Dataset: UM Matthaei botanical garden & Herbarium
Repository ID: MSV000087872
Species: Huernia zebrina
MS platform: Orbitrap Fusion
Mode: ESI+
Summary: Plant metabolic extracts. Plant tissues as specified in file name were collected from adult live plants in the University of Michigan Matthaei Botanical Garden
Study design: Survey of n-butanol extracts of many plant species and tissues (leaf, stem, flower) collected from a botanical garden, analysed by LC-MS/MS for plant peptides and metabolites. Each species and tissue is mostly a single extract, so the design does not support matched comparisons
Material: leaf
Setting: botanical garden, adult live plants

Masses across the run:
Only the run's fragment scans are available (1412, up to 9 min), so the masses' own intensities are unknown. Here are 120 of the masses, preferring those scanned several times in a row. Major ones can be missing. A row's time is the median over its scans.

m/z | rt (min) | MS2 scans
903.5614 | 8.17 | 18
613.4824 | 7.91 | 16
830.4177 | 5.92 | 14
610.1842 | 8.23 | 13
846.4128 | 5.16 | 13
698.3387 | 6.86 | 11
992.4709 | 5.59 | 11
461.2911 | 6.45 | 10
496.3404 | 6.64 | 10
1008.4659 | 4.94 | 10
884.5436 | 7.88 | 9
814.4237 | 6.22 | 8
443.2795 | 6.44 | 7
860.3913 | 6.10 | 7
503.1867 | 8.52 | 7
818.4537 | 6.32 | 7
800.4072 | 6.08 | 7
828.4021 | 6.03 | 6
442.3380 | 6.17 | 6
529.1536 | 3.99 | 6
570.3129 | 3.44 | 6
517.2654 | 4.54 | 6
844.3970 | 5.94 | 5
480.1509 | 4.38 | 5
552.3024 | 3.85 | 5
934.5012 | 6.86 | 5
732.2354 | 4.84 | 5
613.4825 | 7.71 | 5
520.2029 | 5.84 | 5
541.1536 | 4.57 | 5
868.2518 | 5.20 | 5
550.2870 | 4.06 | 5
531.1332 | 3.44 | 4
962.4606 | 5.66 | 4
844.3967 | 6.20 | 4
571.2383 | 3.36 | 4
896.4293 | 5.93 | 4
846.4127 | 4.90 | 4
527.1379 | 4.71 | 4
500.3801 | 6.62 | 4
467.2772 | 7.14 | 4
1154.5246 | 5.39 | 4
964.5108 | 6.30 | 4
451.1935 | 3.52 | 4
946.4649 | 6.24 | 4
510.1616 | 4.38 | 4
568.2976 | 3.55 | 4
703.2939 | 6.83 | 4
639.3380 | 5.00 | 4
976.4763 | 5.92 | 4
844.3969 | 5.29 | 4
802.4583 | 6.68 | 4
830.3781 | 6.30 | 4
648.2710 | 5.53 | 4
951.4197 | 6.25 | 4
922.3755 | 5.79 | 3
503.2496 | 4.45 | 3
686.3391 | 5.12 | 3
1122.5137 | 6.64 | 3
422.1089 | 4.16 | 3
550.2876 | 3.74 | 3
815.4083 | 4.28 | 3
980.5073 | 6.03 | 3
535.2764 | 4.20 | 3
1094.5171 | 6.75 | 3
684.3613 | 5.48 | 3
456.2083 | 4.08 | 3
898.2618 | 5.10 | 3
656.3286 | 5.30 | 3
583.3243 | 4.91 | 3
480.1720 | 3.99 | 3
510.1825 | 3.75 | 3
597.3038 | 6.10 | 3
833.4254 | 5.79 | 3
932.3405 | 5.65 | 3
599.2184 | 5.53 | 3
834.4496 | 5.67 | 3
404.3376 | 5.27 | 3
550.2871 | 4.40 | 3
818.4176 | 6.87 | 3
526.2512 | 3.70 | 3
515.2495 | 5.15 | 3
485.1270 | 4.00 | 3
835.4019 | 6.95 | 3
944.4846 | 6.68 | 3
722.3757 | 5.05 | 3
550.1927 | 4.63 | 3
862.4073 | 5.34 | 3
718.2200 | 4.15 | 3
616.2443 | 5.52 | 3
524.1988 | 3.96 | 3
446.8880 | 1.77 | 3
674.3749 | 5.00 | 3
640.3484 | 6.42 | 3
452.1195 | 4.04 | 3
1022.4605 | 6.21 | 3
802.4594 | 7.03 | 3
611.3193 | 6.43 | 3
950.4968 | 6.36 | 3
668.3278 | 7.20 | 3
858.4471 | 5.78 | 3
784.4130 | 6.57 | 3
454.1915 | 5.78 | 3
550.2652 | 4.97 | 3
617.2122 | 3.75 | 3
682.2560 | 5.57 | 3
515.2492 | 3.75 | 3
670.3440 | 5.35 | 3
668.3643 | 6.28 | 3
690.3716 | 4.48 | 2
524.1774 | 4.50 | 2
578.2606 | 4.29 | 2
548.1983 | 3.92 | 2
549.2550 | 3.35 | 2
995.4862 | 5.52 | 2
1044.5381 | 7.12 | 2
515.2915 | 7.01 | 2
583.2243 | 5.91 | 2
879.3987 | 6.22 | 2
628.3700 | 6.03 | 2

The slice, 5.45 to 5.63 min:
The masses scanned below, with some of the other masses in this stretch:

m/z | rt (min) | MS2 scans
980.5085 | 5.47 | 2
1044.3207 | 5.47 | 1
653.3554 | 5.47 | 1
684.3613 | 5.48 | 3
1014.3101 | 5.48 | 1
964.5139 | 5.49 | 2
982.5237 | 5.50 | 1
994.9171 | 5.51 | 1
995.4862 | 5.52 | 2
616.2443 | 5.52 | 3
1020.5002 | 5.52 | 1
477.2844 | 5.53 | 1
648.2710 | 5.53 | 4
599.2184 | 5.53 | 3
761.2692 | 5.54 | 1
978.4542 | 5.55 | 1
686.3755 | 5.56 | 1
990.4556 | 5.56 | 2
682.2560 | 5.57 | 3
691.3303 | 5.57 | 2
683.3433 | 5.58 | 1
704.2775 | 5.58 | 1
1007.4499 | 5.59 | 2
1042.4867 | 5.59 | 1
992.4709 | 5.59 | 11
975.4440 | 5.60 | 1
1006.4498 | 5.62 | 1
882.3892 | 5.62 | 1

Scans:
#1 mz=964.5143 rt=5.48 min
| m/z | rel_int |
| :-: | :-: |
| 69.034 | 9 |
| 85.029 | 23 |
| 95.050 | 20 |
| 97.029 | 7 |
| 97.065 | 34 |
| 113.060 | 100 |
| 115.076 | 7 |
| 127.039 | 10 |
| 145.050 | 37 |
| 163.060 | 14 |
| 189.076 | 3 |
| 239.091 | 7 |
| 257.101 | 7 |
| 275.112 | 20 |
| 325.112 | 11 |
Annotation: Ion C46H78NO20+, likely [M+NH4]+ of C46H74O20; structure open. (p = 0.86). Class: Steroids and steroid derivatives.
Peak formulas, by exact mass: 325.112: C12H21O10+ | 275.112: C12H19O7+ | 257.101: C12H17O6+ | 239.091: C12H15O5+ | 163.060: C6H11O5+ | 115.076: C6H11O2+ | 113.060: C6H9O2+ | 97.065: C6H9O+ | 97.029: C5H5O2+ | 95.050: C6H7O+ | 85.029: C4H5O2+ | 69.034: C4H5O+

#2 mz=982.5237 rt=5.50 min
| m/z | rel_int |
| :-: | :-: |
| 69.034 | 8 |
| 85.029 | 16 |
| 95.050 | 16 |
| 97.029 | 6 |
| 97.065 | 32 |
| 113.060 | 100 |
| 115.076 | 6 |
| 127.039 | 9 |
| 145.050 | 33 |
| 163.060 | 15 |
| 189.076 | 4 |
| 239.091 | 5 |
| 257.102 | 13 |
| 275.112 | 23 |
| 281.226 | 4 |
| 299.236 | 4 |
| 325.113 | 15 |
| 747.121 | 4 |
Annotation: Ion C46H80NO21+, likely [M+NH4]+ of C46H76O21; structure open. (p = 0.75).
Peak formulas, by exact mass: 325.113: C12H21O10+ | 299.236: C21H31O+ | 275.112: C12H19O7+ | 257.102: C12H17O6+ | 239.091: C12H15O5+ | 163.060: C6H11O5+ | 115.076: C6H11O2+ | 113.060: C6H9O2+ | 97.065: C6H9O+ | 97.029: C5H5O2+ | 95.050: C6H7O+ | 85.029: C4H5O2+ | 69.034: C4H5O+

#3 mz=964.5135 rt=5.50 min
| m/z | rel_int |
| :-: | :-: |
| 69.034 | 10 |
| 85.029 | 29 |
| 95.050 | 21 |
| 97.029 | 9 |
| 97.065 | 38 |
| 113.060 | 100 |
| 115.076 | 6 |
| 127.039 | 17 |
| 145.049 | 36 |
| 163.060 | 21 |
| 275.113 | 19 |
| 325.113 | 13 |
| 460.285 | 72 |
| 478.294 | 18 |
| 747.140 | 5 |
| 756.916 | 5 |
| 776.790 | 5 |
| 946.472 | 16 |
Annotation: Ion formula C46H78NO20+; adduct and structure open. (p = 0.97).
Peak formulas, by exact mass: 478.294: C30H40NO4+ | 460.285: C30H38NO3+ | 325.113: C12H21O10+ | 275.113: C12H19O7+ | 163.060: C6H11O5+ | 115.076: C6H11O2+ | 113.060: C6H9O2+ | 97.065: C6H9O+ | 97.029: C5H5O2+ | 95.050: C6H7O+ | 85.029: C4H5O2+ | 69.034: C4H5O+

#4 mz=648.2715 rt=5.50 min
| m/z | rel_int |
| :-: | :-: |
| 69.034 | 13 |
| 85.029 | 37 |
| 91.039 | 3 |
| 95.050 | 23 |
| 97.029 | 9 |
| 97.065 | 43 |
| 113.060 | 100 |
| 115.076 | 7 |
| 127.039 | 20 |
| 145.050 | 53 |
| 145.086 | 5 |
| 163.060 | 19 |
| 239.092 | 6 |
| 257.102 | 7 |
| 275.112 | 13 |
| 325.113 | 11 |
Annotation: Ion C25H46NO18+, likely [M+NH4]+ of C25H42O18; structure open. (p = 0.99). Class: Organooxygen compounds.
Peak formulas, by exact mass: 325.113: C12H21O10+ | 275.112: C12H19O7+ | 257.102: C12H17O6+ | 239.092: C12H15O5+ | 163.060: C6H11O5+ | 145.086: C7H13O3+ | 115.076: C6H11O2+ | 113.060: C6H9O2+ | 97.065: C6H9O+ | 97.029: C5H5O2+ | 95.050: C6H7O+ | 85.029: C4H5O2+ | 69.034: C4H5O+

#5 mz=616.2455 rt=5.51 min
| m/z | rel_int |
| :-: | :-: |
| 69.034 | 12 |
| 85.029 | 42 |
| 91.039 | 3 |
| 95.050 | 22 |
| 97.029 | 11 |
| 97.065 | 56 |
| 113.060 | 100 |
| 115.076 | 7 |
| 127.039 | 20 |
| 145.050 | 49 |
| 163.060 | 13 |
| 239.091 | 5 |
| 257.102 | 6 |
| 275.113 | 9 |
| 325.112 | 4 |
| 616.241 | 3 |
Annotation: Tentative composition C24H42NO17+. Another ion of the same compound would help confirm this. (p = 0.75).
Peak formulas, by exact mass: 616.241: precursor | 275.113: C12H19O7+ | 257.102: C12H17O6+ | 239.091: C12H15O5+ | 163.060: C6H11O5+ | 115.076: C6H11O2+ | 113.060: C6H9O2+ | 97.065: C6H9O+ | 97.029: C5H5O2+ | 95.050: C6H7O+ | 85.029: C4H5O2+ | 69.034: C4H5O+

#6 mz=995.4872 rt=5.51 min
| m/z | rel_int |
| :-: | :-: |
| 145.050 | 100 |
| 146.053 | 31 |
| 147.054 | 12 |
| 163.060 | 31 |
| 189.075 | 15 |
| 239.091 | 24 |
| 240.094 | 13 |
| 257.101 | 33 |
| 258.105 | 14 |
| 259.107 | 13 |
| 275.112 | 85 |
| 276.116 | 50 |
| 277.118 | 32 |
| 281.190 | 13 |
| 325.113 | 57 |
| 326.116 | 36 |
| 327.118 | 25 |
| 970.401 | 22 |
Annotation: Ion C48H76NaO20+, likely [M+Na]+ of C48H76O20; structure open. This scan alone may not settle the call. (p = 0.82).
Possible structures for C48H76O20 [M+Na]+ (probability): CC1OC(OC2C(O)C(OC3C(O)CC4(C)C(CCC5(C)C4CC=C4C6CC(C)(C)CCC6(C(=O)OC6OC(CO)C(O)C(O)C6O)CCC45C)C3(C)CO)OC(C(=O)O)C2O)C(O)C(O)C1O (19%) | CC1OC(OC2C(C(=O)O)OC(OC3C(O)CC4(C)C(CCC5(C)C4CC=C4C6CC(C)(C)CCC6(C(=O)OC6OC(CO)C(O)C(O)C6O)CCC45C)C3(C)CO)C(O)C2O)C(O)C(O)C1O (9%) | something else (72%)
Peak formulas, by exact mass: 327.118: C26H15+ | 326.116: C19H18O5+• | 325.113: C12H21O10+ | 281.190: C20H25O+ | 276.116: C19H16O2+• | 275.112: C12H19O7+ | 257.101: C12H17O6+ | 240.094: C19H12+• | 239.091: C12H15O5+ | 189.075: C8H13O5+ | 163.060: C6H11O5+

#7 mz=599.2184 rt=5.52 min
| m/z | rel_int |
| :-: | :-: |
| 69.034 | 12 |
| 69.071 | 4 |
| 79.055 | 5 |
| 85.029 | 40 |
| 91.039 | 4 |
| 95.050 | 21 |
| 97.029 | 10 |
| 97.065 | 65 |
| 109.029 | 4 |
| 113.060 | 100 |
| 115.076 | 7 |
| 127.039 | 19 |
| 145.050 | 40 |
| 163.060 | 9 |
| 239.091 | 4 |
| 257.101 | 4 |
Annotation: Ion formula C24H39O17+; adduct and structure open. (p = 0.91).
Peak formulas, by exact mass: 257.101: C12H17O6+ | 163.060: C6H11O5+ | 115.076: C6H11O2+ | 113.060: C6H9O2+ | 97.065: C6H9O+ | 97.029: C5H5O2+ | 95.050: C6H7O+ | 91.039: C3H7O3+ | 85.029: C4H5O2+ | 79.055: C6H7+ | 69.071: C5H9+ | 69.034: C4H5O+

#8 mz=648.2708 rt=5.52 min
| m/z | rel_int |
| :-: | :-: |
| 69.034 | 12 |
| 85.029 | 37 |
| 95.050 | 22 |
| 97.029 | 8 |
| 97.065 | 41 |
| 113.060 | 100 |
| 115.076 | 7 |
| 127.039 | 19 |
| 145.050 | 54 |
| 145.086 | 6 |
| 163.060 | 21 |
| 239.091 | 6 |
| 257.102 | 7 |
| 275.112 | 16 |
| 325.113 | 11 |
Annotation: Ion C25H46NO18+, likely [M+NH4]+ of C25H42O18; structure open. (p = 0.99).
Peak formulas, by exact mass: 325.113: C12H21O10+ | 275.112: C12H19O7+ | 257.102: C12H17O6+ | 239.091: C12H15O5+ | 163.060: C6H11O5+ | 145.086: C7H13O3+ | 115.076: C6H11O2+ | 113.060: C6H9O2+ | 97.065: C6H9O+ | 97.029: C5H5O2+ | 95.050: C6H7O+ | 85.029: C4H5O2+ | 69.034: C4H5O+

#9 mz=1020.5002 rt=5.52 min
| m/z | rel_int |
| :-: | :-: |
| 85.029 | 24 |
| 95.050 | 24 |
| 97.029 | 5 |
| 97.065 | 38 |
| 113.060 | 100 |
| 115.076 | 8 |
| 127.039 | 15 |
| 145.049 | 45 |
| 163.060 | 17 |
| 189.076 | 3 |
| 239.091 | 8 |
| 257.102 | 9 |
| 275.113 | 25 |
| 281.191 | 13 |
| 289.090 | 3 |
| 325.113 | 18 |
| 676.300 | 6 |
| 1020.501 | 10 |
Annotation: Ion C48H78NO22+, likely [M+NH4]+ of C48H74O22; structure open. (p = 0.99).
Possible structures for C48H74O22 [M+NH4]+ (probability): COC1CC(OC2CCC3(C)C(CCC45OC46CCC(C4=CC(=O)OC4)C6(C)CCC35)C2)OC(C)C1OC1OC(COC2OC(COC3OC(CO)C(O)C(O)C3O)C(O)C(O)C2O)C(O)C(O)C1O (15%) | something else (85%)
Peak formulas, by exact mass: 1020.501: precursor | 676.300: C27H50NO18+ | 325.113: C12H21O10+ | 281.191: C20H25O+ | 275.113: C12H19O7+ | 257.102: C12H17O6+ | 239.091: C12H15O5+ | 163.060: C6H11O5+ | 115.076: C6H11O2+ | 113.060: C6H9O2+ | 97.065: C6H9O+ | 97.029: C5H5O2+ | 95.050: C6H7O+ | 85.029: C4H5O2+

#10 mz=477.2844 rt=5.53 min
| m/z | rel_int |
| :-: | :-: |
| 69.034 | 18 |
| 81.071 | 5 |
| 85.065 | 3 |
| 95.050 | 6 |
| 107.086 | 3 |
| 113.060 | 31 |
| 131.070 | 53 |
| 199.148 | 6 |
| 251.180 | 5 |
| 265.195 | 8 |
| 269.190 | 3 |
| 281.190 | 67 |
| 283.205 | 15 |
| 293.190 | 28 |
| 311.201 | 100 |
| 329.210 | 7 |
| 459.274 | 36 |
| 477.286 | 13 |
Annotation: Tentative composition C27H41O7+. (p = 0.86).
Peak formulas, by exact mass: 477.286: precursor | 459.274: C27H39O6+ | 329.210: C21H29O3+ | 311.201: C21H27O2+ | 283.205: C20H27O+ | 281.190: C20H25O+ | 265.195: C20H25+ | 251.180: C19H23+ | 199.148: C15H19+ | 131.070: C6H11O3+ | 113.060: C6H9O2+ | 95.050: C6H7O+ | 81.071: C6H9+ | 69.034: C4H5O+

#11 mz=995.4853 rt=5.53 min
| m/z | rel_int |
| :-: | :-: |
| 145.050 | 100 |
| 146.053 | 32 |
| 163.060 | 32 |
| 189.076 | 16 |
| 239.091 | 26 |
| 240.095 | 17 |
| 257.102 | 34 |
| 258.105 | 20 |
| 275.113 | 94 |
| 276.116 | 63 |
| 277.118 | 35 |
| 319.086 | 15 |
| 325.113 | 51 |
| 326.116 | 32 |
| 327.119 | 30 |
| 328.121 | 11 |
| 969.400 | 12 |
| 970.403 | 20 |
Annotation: Ion C48H76NaO20+, likely [M+Na]+ of C48H76O20; structure open. This scan alone may not settle the call. (p = 0.75).
Possible structures for C48H76O20 [M+Na]+ (probability): CC1(C)CCC2(C(=O)OC3OC(CO)C(O)C(O)C3O)C(O)CC3(C)C(=CCC4C5(C)CCC(OC6OC(C(=O)O)C(O)C(O)C6OC6OC(CO)C(O)C(O)C6O)C(C)(C)C5CCC43C)C2C1 (16%) | Calendasaponin B, CC1(C)CCC2(C(=O)OC3OC(CO)C(O)C(O)C3O)C(O)CC3(C)C(=CCC4C5(C)CCC(OC6OC(C(=O)O)C(O)C(OC7OC(CO)C(O)C(O)C7O)C6O)C(C)(C)C5CCC43C)C2C1 (9%) | CC1(C)CCC2(C(=O)OC3OC(CO)C(O)C(O)C3O)CCC3(C)C(=CCC4C5(C)CCC(OC6OC(C(=O)O)C(O)C(O)C6OC6OC(CO)C(O)C(O)C6O)C(C)(CO)C5CCC43C)C2C1 (8%) | CC1(C)CCC2(C(=O)OC3OC(CO)C(OC4OC(C(=O)O)C(O)C(O)C4O)C(O)C3O)C(O)CC3(C)C(=CCC4C5(C)CCC(OC6OC(CO)C(O)C(O)C6O)C(C)(C)C5CCC43C)C2C1 (in silico) (3%) | something else (64%)
Peak formulas, by exact mass: 327.119: C26H15+ | 326.116: C19H18O5+• | 325.113: C12H21O10+ | 319.086: C9H19O12+ | 276.116: C19H16O2+• | 275.113: C12H19O7+ | 258.105: C19H14O+• | 257.102: C12H17O6+ | 239.091: C12H15O5+ | 189.076: C8H13O5+ | 163.060: C6H11O5+

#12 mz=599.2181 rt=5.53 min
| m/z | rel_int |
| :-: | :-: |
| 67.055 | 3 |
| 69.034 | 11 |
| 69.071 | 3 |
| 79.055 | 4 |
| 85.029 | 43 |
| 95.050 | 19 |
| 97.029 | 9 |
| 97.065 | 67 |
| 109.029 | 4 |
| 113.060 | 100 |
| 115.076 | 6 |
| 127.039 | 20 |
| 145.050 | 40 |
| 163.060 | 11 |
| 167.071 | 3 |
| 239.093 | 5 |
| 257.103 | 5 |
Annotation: Ion formula C24H39O17+; adduct and structure open. (p = 0.91).
Peak formulas, by exact mass: 257.103: C12H17O6+ | 239.093: C12H15O5+ | 163.060: C6H11O5+ | 115.076: C6H11O2+ | 113.060: C6H9O2+ | 97.065: C6H9O+ | 97.029: C5H5O2+ | 95.050: C6H7O+ | 85.029: C4H5O2+ | 69.034: C4H5O+

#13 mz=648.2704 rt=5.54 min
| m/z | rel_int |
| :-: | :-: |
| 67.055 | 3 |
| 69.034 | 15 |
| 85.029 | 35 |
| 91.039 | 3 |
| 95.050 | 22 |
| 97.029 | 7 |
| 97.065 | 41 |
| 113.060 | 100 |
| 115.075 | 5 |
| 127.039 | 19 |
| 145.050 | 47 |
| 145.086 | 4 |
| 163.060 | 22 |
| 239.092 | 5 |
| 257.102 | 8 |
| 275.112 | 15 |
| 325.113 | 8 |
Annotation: Ion C25H46NO18+, likely [M+NH4]+ of C25H42O18; structure open. (p = 0.99).
Peak formulas, by exact mass: 325.113: C12H21O10+ | 275.112: C12H19O7+ | 257.102: C12H17O6+ | 239.092: C12H15O5+ | 163.060: C6H11O5+ | 145.086: C7H13O3+ | 115.075: C6H11O2+ | 113.060: C6H9O2+ | 97.065: C6H9O+ | 97.029: C5H5O2+ | 95.050: C6H7O+ | 85.029: C4H5O2+ | 69.034: C4H5O+

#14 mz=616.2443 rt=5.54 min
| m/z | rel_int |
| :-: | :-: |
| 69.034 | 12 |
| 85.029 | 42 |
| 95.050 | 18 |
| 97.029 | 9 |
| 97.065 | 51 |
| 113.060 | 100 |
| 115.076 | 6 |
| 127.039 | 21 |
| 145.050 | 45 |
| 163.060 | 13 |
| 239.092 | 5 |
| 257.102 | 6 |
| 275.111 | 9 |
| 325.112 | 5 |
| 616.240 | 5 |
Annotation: Tentative composition C24H42NO17+. Another ion of the same compound would help confirm this. (p = 0.76).
Peak formulas, by exact mass: 616.240: precursor | 325.112: C12H21O10+ | 275.111: C12H19O7+ | 257.102: C12H17O6+ | 239.092: C12H15O5+ | 163.060: C6H11O5+ | 115.076: C6H11O2+ | 113.060: C6H9O2+ | 97.065: C6H9O+ | 97.029: C5H5O2+ | 95.050: C6H7O+ | 85.029: C4H5O2+ | 69.034: C4H5O+

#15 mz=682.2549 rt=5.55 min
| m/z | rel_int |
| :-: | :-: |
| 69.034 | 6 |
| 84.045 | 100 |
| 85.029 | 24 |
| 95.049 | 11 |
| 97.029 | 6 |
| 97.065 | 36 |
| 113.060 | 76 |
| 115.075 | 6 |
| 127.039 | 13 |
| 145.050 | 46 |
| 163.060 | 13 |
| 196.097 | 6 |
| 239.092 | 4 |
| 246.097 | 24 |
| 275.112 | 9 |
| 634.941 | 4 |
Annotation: Tentative composition C28H44NO18+. (p = 0.58).
Peak formulas, by exact mass: 275.112: C12H19O7+ | 246.097: C10H16NO6+ | 196.097: C10H14NO3+ | 163.060: C6H11O5+ | 115.075: C6H11O2+ | 113.060: C6H9O2+ | 97.065: C6H9O+ | 97.029: C5H5O2+ | 95.049: C6H7O+ | 85.029: C4H5O2+ | 84.045: C4H6NO+ | 69.034: C4H5O+

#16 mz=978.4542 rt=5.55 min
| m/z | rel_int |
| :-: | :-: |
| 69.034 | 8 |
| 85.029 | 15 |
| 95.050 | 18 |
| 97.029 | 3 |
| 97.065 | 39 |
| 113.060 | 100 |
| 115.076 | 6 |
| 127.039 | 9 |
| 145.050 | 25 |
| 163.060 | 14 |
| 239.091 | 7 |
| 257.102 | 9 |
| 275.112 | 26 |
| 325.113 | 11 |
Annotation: Tentative composition C45H72NO22+. (p = 0.65).
Peak formulas, by exact mass: 325.113: C12H21O10+ | 275.112: C12H19O7+ | 257.102: C12H17O6+ | 239.091: C12H15O5+ | 163.060: C6H11O5+ | 115.076: C6H11O2+ | 113.060: C6H9O2+ | 97.065: C6H9O+ | 95.050: C6H7O+ | 85.029: C4H5O2+ | 69.034: C4H5O+

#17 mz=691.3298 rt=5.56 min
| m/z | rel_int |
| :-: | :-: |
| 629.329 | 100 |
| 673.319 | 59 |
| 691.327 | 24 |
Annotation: Ion C34H52NaO13+, likely [M+Na]+ of C34H52O13; structure open. (p = 0.93). Class: Steroids and steroid derivatives. Another ion of the same compound would help confirm this.
Peak formulas, by exact mass: 691.327: precursor | 673.319: C34H50NaO12+ | 629.329: C33H50NaO10+

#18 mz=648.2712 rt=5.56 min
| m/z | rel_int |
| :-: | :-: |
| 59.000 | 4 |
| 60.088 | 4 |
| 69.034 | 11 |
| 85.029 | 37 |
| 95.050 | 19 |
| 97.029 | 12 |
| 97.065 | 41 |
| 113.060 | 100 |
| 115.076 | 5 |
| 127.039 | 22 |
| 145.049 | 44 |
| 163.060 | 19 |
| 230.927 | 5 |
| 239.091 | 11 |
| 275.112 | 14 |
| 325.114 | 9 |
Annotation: Ion C25H46NO18+, likely [M+NH4]+ of C25H42O18; structure open. (p = 0.99).
Peak formulas, by exact mass: 325.114: C12H21O10+ | 275.112: C12H19O7+ | 239.091: C12H15O5+ | 163.060: C6H11O5+ | 115.076: C6H11O2+ | 113.060: C6H9O2+ | 97.065: C6H9O+ | 97.029: C5H5O2+ | 95.050: C6H7O+ | 85.029: C4H5O2+ | 69.034: C4H5O+

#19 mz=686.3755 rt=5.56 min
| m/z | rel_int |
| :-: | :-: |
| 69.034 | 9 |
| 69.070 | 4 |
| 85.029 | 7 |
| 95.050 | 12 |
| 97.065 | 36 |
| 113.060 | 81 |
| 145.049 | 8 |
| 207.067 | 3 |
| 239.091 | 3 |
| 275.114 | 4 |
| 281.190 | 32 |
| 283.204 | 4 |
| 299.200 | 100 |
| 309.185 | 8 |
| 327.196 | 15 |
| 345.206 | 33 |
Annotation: Elutes with scan 17, and the two masses fit one molecule, C34H52O13, as [M+Na]+ there and [M+NH4]+ here. That would make the ion C34H56NO13+.
Peak formulas, by exact mass: 345.206: C21H29O4+ | 327.196: C21H27O3+ | 309.185: C21H25O2+ | 299.200: C20H27O2+ | 281.190: C20H25O+ | 275.114: C12H19O7+ | 239.091: C12H15O5+ | 113.060: C6H9O2+ | 97.065: C6H9O+ | 95.050: C6H7O+ | 69.034: C4H5O+

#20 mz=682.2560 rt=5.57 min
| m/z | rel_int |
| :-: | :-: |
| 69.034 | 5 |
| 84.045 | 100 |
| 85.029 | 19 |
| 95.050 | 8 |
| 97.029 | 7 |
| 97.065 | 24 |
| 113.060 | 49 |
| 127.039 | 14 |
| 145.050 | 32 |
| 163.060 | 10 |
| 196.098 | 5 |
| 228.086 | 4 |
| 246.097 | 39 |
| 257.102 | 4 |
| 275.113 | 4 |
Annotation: Tentative composition C28H44NO18+. (p = 0.58).
Peak formulas, by exact mass: 275.113: C12H19O7+ | 257.102: C12H17O6+ | 246.097: C10H16NO6+ | 228.086: C10H14NO5+ | 196.098: C10H14NO3+ | 163.060: C6H11O5+ | 113.060: C6H9O2+ | 97.065: C6H9O+ | 97.029: C5H5O2+ | 95.050: C6H7O+ | 85.029: C4H5O2+ | 84.045: C4H6NO+ | 69.034: C4H5O+

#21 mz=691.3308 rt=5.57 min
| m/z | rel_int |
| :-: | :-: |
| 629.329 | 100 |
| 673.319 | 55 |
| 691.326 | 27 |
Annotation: Ion C34H52NaO13+, likely [M+Na]+ of C34H52O13; structure open. (p = 0.93). Class: Steroids and steroid derivatives. Another ion of the same compound would help confirm this.
Peak formulas, by exact mass: 691.326: precursor | 673.319: C34H50NaO12+ | 629.329: C33H50NaO10+

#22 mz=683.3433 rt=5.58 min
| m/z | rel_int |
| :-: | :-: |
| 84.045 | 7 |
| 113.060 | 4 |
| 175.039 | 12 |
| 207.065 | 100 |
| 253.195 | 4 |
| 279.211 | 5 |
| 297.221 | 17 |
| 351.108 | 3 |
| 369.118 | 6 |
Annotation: Tentative composition C36H52NaO11+. Another ion of the same compound would help confirm this. (p = 0.62).
Peak formulas, by exact mass: 369.118: C17H21O9+ | 297.221: C21H29O+ | 279.211: C21H27+ | 207.065: C11H11O4+ | 175.039: C10H7O3+

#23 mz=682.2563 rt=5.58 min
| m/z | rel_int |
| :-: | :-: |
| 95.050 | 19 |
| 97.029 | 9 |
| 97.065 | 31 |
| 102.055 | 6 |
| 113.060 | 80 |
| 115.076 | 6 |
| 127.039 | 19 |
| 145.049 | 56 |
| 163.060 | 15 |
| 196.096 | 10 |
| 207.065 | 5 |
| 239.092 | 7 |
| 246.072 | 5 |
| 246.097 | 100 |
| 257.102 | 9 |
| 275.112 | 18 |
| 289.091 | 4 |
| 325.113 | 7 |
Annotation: Tentative composition C28H44NO18+. (p = 0.58).
Peak formulas, by exact mass: 325.113: C12H21O10+ | 275.112: C12H19O7+ | 257.102: C12H17O6+ | 246.097: C10H16NO6+ | 239.092: C12H15O5+ | 207.065: C11H11O4+ | 196.096: C10H14NO3+ | 163.060: C6H11O5+ | 115.076: C6H11O2+ | 113.060: C6H9O2+ | 102.055: C4H8NO2+ | 97.065: C6H9O+ | 97.029: C5H5O2+ | 95.050: C6H7O+

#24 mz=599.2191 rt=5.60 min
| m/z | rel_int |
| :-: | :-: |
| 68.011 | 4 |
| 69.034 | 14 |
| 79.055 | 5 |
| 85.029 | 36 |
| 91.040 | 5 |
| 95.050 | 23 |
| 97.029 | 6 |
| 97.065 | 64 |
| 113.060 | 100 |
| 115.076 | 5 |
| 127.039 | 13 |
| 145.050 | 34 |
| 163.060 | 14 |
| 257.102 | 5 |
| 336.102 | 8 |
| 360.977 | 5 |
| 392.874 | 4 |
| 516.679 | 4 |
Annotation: Ion formula C24H39O17+; adduct and structure open. (p = 0.91).
Peak formulas, by exact mass: 257.102: C12H17O6+ | 163.060: C6H11O5+ | 115.076: C6H11O2+ | 113.060: C6H9O2+ | 97.065: C6H9O+ | 97.029: C5H5O2+ | 95.050: C6H7O+ | 91.040: C3H7O3+ | 85.029: C4H5O2+ | 79.055: C6H7+ | 69.034: C4H5O+

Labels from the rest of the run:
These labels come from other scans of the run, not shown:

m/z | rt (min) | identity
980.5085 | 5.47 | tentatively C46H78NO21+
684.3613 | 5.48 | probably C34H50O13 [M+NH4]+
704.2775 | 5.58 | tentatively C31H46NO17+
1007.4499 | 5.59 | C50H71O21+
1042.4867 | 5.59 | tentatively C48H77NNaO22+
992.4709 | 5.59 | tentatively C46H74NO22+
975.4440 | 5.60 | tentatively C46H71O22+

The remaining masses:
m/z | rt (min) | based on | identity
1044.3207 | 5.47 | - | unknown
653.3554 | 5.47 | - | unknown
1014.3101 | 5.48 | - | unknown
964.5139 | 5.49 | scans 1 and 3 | probably C46H74O20 [M+NH4]+
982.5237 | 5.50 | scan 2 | probably C46H76O21 [M+NH4]+
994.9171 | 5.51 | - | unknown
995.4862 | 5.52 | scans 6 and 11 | probably C48H76O20 [M+Na]+
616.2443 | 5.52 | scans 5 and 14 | tentatively C24H42NO17+
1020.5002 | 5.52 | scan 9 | probably C48H74O22 [M+NH4]+
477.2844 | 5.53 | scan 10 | tentatively C27H41O7+
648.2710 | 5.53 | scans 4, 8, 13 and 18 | probably C25H42O18 [M+NH4]+
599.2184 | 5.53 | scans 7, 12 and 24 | C24H39O17+
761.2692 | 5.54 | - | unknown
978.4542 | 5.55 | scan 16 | tentatively C45H72NO22+
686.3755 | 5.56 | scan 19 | probably C34H52O13 [M+NH4]+
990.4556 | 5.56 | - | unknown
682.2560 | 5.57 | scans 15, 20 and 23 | tentatively C28H44NO18+
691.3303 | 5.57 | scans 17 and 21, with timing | probably [M+Na]+ of the molecule that gives 686.3755 (C34H52O13)
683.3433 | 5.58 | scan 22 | tentatively C36H52NaO11+
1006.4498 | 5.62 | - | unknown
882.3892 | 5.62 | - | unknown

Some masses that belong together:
- At 5.56 min, 2 masses probably come from one molecule, C34H52O13: 686.3755 [M+NH4]+ and 691.3303 [M+Na]+.